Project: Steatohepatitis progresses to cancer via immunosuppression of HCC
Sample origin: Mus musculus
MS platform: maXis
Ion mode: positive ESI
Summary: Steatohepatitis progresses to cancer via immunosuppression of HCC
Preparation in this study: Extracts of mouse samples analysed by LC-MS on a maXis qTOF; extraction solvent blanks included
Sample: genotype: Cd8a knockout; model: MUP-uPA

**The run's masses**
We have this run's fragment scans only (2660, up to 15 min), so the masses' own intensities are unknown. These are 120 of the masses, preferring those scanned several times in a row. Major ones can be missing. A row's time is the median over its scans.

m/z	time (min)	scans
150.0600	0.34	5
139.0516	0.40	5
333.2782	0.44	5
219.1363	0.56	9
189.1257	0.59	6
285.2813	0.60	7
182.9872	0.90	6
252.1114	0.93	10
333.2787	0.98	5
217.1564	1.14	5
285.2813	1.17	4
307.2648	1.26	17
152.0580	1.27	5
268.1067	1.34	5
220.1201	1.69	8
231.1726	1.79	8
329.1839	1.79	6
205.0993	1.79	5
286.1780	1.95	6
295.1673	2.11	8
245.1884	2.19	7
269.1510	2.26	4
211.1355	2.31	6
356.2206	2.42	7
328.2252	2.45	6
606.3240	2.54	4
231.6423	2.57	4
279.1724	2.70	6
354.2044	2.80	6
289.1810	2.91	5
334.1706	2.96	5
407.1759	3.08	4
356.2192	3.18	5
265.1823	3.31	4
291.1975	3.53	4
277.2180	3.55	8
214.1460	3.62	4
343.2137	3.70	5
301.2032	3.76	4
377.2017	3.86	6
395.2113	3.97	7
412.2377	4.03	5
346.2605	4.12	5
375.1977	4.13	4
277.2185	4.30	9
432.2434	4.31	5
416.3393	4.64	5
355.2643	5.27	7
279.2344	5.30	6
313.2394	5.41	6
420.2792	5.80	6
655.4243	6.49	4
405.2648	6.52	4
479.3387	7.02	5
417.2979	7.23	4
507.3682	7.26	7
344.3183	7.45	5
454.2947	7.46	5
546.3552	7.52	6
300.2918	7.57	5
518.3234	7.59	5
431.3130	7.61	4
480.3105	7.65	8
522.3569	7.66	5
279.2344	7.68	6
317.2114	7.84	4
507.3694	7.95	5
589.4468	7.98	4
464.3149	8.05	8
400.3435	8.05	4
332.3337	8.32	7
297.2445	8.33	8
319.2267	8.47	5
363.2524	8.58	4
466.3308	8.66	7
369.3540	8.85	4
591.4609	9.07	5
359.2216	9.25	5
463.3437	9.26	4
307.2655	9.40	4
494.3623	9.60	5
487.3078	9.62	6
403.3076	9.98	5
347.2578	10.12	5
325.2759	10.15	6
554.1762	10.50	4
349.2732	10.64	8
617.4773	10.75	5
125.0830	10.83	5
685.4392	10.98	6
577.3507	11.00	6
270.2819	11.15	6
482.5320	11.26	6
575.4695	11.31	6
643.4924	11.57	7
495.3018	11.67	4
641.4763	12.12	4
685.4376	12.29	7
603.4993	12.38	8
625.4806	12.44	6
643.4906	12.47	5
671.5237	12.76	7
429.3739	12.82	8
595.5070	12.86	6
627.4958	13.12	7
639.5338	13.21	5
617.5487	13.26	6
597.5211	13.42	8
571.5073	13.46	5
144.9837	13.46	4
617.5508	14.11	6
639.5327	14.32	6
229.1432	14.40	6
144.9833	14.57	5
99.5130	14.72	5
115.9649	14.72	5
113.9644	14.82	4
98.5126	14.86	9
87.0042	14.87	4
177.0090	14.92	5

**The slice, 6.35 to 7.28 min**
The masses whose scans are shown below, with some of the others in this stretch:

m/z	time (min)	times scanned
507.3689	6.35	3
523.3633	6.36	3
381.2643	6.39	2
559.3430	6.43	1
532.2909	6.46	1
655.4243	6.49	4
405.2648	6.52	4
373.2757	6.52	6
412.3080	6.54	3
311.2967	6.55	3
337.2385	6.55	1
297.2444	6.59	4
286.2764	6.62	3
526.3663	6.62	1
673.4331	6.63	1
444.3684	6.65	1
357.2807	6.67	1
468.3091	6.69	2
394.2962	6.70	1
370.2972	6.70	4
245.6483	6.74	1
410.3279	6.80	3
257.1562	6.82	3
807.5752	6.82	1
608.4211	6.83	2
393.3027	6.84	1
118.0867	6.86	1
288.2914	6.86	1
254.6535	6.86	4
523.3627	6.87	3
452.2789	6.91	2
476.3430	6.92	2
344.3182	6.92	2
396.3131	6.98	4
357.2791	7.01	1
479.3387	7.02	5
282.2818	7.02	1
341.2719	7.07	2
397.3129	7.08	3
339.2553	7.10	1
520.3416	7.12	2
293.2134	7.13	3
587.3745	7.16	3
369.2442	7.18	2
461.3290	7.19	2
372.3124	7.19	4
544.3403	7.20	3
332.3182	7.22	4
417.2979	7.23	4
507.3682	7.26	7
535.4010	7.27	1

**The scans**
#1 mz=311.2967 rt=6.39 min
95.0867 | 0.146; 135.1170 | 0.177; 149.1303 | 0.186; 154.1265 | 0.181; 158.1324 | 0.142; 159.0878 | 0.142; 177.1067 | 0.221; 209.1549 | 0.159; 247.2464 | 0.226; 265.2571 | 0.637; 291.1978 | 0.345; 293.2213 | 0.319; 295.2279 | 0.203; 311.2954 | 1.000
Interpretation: Tentative composition C20H39O2+. This scan alone may not settle the call. Some main peaks are unassigned, so the spectrum may be mixed.

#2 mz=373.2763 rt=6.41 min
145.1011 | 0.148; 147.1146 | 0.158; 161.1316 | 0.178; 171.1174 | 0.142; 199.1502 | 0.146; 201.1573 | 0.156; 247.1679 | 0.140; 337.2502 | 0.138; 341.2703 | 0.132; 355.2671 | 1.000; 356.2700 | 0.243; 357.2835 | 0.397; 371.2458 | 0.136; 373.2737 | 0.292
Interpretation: Tentative composition C24H37O3+.

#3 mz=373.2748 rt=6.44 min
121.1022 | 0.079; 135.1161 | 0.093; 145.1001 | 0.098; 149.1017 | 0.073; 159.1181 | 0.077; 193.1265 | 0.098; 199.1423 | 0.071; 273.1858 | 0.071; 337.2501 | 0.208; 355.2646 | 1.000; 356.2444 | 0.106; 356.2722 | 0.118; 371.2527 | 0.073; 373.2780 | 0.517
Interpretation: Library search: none. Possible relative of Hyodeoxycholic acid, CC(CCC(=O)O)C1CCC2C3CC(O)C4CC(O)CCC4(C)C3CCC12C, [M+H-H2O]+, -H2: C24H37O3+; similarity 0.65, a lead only. Formula: undetermined. Precursor loses H2O to 355.2646. Fragments with one fitting formula: 121.1022 C9H13+.

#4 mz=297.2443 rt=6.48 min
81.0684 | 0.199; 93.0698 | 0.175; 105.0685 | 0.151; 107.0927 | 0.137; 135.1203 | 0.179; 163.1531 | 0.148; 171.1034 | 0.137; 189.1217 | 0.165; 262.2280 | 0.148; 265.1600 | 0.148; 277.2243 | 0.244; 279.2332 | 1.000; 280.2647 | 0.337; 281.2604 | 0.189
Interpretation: Tentative composition C18H33O3+. Some main peaks are unassigned, so the spectrum may be mixed.

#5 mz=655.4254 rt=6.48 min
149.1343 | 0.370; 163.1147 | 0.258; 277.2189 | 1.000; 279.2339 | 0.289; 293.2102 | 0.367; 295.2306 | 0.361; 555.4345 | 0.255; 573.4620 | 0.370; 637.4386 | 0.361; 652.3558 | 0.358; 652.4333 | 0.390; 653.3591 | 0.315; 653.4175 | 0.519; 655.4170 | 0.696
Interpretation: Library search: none. Formula: undetermined.

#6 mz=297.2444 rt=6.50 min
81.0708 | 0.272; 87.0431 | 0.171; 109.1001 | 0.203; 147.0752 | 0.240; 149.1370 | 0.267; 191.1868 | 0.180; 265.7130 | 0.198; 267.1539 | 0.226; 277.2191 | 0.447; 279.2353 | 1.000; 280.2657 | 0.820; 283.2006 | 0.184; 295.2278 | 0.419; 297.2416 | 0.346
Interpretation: The ion is C18H33O3+. This scan alone may not settle the call. Some main peaks are unassigned, so the spectrum may be mixed.

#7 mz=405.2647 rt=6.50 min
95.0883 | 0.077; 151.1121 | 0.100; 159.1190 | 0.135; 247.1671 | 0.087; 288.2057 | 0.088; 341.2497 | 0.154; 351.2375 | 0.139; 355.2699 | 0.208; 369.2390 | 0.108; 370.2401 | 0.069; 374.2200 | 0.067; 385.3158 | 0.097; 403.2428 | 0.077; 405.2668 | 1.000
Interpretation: Tentative composition C24H37O5+.

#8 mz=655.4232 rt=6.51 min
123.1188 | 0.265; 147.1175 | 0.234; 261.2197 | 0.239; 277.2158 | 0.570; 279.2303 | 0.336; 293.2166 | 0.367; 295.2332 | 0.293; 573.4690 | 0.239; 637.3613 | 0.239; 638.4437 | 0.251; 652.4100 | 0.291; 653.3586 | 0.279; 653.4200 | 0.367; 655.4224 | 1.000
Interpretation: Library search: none. Tentative formulas, best first: C36H60N2NaO7+ 0.08.

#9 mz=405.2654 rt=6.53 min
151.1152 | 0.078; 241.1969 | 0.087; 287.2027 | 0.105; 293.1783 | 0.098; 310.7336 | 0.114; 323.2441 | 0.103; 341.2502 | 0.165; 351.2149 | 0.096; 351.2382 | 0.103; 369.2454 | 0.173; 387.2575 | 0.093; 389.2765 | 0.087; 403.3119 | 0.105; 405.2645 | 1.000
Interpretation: Tentative composition C24H37O5+. This scan alone may not settle the call.

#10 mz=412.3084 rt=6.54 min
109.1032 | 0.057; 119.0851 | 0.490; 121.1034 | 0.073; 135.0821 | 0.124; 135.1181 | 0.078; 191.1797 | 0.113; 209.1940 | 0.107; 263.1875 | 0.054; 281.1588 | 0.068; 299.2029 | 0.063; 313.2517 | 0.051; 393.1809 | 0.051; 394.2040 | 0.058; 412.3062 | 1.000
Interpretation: Tentative composition C23H42NO5+. This scan alone may not settle the call.
Chance of each structure for C23H38O5 [M+NH4]+: Gemeprost, CCCCC(C)(C)C(O)C=CC1C(O)CC(=O)C1CCCCC=CC(=O)OC (0.17) | Butaprost (free acid), CCCC1(C(O)CC=CC2C(O)CC(=O)C2CCCCCCC(=O)O)CCC1 (0.03) | other (0.80)
Annotated peaks: 119.0851 C9H11+ | 135.1181 C10H15+ | 191.1797 C14H23+ | 299.2029 C20H27O2+ | 313.2517 C22H33O+ | 412.3062 C23H42NO5+ precursor

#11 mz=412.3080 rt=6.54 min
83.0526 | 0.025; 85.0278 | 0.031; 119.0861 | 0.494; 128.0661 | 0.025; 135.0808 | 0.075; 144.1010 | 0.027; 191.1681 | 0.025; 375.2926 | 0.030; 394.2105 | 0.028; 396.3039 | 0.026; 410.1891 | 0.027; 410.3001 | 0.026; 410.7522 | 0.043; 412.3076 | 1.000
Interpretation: Tentative composition C23H42NO5+. This scan alone may not settle the call.
Annotated peaks: 85.0278 C4H5O2+ | 119.0861 C9H11+ | 135.0808 C9H11O+ | 144.1010 C7H14NO2+ | 412.3076 C23H42NO5+ precursor

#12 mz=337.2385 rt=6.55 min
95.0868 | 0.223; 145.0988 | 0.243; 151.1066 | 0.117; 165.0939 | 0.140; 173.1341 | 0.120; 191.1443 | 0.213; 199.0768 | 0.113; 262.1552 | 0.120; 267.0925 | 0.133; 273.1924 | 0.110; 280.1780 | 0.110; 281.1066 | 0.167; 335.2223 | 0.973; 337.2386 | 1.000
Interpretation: Tentative composition C20H33O4+. Another ion of the same compound would help confirm this.

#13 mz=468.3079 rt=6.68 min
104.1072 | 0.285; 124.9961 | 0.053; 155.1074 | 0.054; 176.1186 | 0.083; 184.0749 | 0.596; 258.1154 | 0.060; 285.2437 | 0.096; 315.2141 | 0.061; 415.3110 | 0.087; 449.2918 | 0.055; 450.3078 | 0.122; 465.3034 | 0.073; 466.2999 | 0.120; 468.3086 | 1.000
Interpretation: Level 3: LPC 14:0 | C22H46NO7P | [M+H]+. The spectrum gives chain length, not branching or attachment site.
Annotated peaks: 104.1072 C5H14NO+ | 155.1074 C9H15O2+ | 285.2437 C17H33O3+ | 468.3086 C22H47NO7P+ precursor

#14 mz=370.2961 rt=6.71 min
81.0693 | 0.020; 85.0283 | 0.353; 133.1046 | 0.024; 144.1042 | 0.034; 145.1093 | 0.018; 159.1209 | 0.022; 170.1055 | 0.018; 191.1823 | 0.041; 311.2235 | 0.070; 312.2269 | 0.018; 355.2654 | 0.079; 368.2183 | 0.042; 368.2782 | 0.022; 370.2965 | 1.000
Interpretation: The ion is C21H40NO4+.
Annotated peaks: 81.0693 C6H9+ | 85.0283 C4H5O2+ | 311.2235 C18H31O4+ loss of C3H9N | 370.2965 C21H40NO4+ precursor

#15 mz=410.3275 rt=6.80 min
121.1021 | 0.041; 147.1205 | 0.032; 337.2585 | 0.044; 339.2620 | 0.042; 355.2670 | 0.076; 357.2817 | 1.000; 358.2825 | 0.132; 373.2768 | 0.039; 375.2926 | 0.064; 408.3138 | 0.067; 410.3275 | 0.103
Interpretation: Likely ChenoDeoxyCholic acid, CC(CCC(=O)O)C1CCC2C3C(O)CC4CC(O)CCC4(C)C3CCC12C or a close isomer (C24H40O4, [M+NH4]+).
Annotated peaks: 121.1021 C9H13+ | 357.2817 C24H37O2+ loss of 2 H2O + NH3 | 375.2926 C24H39O3+ loss of H2O + NH3 | 410.3275 C24H44NO4+ precursor

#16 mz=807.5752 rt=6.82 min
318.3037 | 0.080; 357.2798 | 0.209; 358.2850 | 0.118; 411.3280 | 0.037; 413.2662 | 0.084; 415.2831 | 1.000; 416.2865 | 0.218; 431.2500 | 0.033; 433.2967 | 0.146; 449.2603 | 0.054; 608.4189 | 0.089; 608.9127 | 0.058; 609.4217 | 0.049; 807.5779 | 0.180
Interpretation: Comes out with scan 15, and the two masses fit one molecule, C24H40O4, as [M+NH4]+ there and [2M+Na]+ here. That would make the ion C48H80NaO8+.

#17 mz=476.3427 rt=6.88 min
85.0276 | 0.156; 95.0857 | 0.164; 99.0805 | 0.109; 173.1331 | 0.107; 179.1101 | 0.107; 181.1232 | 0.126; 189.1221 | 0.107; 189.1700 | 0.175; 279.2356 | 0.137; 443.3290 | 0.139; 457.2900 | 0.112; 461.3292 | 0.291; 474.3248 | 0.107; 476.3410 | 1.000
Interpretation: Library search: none. Formula: undetermined. Fragments with one fitting formula: 95.0857 C7H11+.

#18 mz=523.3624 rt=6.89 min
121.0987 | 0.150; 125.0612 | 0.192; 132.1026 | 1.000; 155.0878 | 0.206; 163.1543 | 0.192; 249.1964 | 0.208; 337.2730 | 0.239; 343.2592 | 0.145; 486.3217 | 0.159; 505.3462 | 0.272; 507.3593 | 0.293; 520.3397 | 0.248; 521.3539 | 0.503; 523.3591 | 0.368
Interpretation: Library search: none. Formula: undetermined. Fragments with one fitting formula: 163.1543 C6H19N4O+, 125.0612 C7H9O2+.

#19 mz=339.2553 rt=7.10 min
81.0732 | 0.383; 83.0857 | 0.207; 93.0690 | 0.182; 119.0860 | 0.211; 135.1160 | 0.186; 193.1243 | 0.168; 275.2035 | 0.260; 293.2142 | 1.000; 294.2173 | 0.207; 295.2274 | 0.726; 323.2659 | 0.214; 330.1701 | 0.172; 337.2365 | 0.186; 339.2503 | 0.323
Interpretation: Tentative composition C20H35O4+. This scan alone may not settle the call. Some main peaks are unassigned, so the spectrum may be mixed.

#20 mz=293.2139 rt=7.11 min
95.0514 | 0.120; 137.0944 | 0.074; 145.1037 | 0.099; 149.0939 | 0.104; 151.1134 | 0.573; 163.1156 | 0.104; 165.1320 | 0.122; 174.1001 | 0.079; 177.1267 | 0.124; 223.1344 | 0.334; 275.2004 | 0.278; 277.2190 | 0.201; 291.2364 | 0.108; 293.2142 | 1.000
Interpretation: Tentative composition C18H29O3+. This scan alone may not settle the call.

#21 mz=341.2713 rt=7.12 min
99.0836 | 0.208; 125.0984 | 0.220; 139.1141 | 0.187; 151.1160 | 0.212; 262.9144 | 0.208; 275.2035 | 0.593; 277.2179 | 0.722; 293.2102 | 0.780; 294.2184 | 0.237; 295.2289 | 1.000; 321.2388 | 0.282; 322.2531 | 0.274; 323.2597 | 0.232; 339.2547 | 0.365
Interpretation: Tentative composition C20H37O4+. This scan alone may not settle the call.

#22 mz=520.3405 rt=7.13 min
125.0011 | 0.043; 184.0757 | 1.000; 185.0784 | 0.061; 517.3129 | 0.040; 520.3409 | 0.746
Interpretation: Likely formula C26H50NO7P ([M+H]+, ion C26H51NO7P+). Class: Glycerophospholipids.
Annotated peaks: 125.0011 C2H6O4P+ | 184.0757 C12H10NO+ | 520.3409 C26H51NO7P+ precursor

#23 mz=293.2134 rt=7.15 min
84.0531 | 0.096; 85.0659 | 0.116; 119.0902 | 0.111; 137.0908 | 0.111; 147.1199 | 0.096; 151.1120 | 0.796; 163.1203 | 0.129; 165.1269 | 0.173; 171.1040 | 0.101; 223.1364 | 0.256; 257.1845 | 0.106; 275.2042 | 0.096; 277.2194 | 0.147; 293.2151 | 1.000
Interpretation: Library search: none. Formula: undetermined. Precursor loses H2O to 275.2042.

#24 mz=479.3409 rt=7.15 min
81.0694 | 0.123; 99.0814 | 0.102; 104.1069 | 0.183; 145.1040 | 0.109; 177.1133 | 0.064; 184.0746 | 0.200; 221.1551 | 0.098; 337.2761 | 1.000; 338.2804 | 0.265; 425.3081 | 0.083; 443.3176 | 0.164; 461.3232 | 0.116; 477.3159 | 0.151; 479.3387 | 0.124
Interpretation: Tentative composition C28H47O6+. This scan alone may not settle the call.
Annotated peaks: 81.0694 C6H9+ | 99.0814 C6H11O+ | 221.1551 C14H21O2+ | 337.2761 C21H37O3+ | 425.3081 C28H41O3+ loss of 3 H2O | 443.3176 C28H43O4+ loss of 2 H2O | 461.3232 C28H45O5+ loss of H2O | 479.3387 C28H47O6+ precursor

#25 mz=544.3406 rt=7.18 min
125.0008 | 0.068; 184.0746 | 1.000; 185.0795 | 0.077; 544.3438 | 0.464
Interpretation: A weak lead: LPC 20:4, C28H50NO7P, [M+H]+.
Annotated peaks: 125.0008 C2H6O4P+

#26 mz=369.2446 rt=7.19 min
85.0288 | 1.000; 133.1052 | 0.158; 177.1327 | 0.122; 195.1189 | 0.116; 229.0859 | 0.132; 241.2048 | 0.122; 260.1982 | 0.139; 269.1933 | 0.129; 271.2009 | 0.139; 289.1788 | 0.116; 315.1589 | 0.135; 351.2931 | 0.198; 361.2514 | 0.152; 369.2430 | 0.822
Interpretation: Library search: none. Formula: undetermined. Fragments with one fitting formula: 85.0288 C4H5O2+.

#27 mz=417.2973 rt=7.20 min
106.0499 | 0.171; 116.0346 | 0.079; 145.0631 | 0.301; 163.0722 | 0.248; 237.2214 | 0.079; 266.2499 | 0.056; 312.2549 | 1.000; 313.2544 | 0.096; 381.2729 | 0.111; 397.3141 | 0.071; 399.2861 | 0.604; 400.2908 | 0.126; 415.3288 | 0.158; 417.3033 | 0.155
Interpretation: Likely formula C21H40N2O6 ([M+H]+, ion C21H41N2O6+). Class: Carboxylic acids and derivatives.
Chance of each structure for C21H40N2O6 [M+H]+: CCCCCCCCCCCCCC(O)CC(=O)NCC(=O)NC(CO)C(=O)O (in silico) (0.20) | CC(C)CCCCCCCCCCC(O)CC(=O)NCC(=O)NC(CO)C(=O)O (in silico) (0.04) | other (0.76)
Annotated peaks: 106.0499 C3H8NO3+ | 116.0346 C4H6NO3+ | 145.0631 C10H9O+ | 163.0722 C5H11N2O4+ | 237.2214 C16H29O+ | 266.2499 C17H32NO+ | 312.2549 C18H34NO3+ | 381.2729 C21H37N2O4+ loss of 2 H2O | 399.2861 C21H39N2O5+ loss of H2O

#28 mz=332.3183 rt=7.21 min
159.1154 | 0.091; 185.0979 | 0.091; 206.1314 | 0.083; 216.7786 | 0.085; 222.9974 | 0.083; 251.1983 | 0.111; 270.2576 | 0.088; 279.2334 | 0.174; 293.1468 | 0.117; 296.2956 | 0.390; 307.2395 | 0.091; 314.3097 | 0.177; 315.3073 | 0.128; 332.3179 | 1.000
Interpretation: Tentative composition C19H42NO3+. This scan alone may not settle the call.

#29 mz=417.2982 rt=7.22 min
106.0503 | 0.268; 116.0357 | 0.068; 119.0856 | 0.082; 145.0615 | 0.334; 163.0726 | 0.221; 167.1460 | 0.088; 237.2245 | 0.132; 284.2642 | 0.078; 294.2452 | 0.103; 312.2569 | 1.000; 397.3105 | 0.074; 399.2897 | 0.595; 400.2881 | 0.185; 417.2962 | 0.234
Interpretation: Tentative composition C21H41N2O6+. This scan alone may not settle the call.

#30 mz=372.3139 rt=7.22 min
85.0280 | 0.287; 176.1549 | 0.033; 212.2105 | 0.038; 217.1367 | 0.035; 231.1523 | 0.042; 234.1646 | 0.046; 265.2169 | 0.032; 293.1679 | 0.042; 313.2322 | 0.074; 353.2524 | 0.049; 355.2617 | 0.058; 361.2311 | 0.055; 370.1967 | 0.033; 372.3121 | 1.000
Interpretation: Tentative composition C21H42NO4+. This scan alone may not settle the call.

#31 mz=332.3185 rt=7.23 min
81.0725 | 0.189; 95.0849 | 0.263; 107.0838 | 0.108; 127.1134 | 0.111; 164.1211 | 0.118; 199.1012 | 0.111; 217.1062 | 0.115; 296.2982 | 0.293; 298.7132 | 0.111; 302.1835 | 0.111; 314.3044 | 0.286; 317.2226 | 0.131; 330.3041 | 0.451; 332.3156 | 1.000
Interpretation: Tentative composition C19H42NO3+. This scan alone may not settle the call.

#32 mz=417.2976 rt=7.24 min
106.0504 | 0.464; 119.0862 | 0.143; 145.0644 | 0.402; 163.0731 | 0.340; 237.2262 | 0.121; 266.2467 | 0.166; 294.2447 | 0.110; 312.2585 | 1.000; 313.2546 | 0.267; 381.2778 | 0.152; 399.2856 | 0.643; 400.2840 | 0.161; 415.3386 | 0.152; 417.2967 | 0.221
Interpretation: The ion is C21H41N2O6+. This scan alone may not settle the call.

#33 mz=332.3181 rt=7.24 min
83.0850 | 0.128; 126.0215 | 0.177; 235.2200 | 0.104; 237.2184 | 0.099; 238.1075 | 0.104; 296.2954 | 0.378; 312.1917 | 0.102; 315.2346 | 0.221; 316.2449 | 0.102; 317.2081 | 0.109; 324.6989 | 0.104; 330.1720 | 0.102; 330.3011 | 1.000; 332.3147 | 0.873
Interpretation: Tentative composition C19H42NO3+. This scan alone may not settle the call.

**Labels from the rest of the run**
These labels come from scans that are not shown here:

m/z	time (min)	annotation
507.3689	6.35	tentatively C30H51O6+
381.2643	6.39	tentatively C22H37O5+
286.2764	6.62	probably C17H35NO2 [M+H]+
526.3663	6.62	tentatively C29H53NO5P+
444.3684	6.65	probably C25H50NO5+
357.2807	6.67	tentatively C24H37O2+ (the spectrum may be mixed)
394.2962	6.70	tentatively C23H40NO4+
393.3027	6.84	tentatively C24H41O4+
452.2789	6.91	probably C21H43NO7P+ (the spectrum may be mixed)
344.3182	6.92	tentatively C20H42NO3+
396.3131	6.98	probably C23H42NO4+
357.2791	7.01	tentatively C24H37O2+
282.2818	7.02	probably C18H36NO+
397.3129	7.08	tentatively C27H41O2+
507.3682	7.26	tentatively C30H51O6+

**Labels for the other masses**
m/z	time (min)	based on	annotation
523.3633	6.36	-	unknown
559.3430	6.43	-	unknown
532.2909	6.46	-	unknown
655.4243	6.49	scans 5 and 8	unknown
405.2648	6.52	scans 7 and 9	tentatively C24H37O5+
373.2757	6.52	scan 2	tentatively C24H37O3+
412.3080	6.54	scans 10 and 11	tentatively C23H42NO5+
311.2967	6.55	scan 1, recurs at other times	tentatively C20H39O2+ (the spectrum may be mixed) (perhaps background, or a peak's tail)
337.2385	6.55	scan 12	tentatively C20H33O4+
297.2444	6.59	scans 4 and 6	tentatively C18H33O3+ (the spectrum may be mixed)
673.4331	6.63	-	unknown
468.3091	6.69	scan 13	LPC 14:0, C22H46NO7P [M+H]+
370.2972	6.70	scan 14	C21H40NO4+
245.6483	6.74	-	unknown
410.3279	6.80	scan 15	likely ChenoDeoxyCholic acid or an isomer, C24H40O4 [M+NH4]+
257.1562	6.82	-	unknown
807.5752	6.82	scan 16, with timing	probably [2M+Na]+ of the molecule that gives 410.3279 (likely ChenoDeoxyCholic acid or an isomer)
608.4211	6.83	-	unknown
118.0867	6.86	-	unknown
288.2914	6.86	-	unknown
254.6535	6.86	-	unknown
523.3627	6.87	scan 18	unknown
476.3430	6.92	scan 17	unknown
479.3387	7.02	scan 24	tentatively C28H47O6+
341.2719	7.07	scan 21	tentatively C20H37O4+
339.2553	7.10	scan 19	tentatively C20H35O4+ (the spectrum may be mixed)
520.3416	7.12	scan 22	probably C26H50NO7P [M+H]+
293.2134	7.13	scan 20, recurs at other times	tentatively C18H29O3+ (perhaps background, or a peak's tail)
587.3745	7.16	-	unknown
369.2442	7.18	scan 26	unknown
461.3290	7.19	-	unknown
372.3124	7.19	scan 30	tentatively C21H42NO4+
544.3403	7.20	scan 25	tentatively LPC 20:4, C28H50NO7P [M+H]+
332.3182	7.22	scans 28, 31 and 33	tentatively C19H42NO3+
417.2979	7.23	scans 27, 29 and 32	probably C21H40N2O6 [M+H]+
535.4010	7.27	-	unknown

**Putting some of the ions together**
- At 6.80 min, 2 masses probably come from one molecule, likely ChenoDeoxyCholic acid or an isomer (C24H40O4): 410.3279 [M+NH4]+ and 807.5752 [2M+Na]+.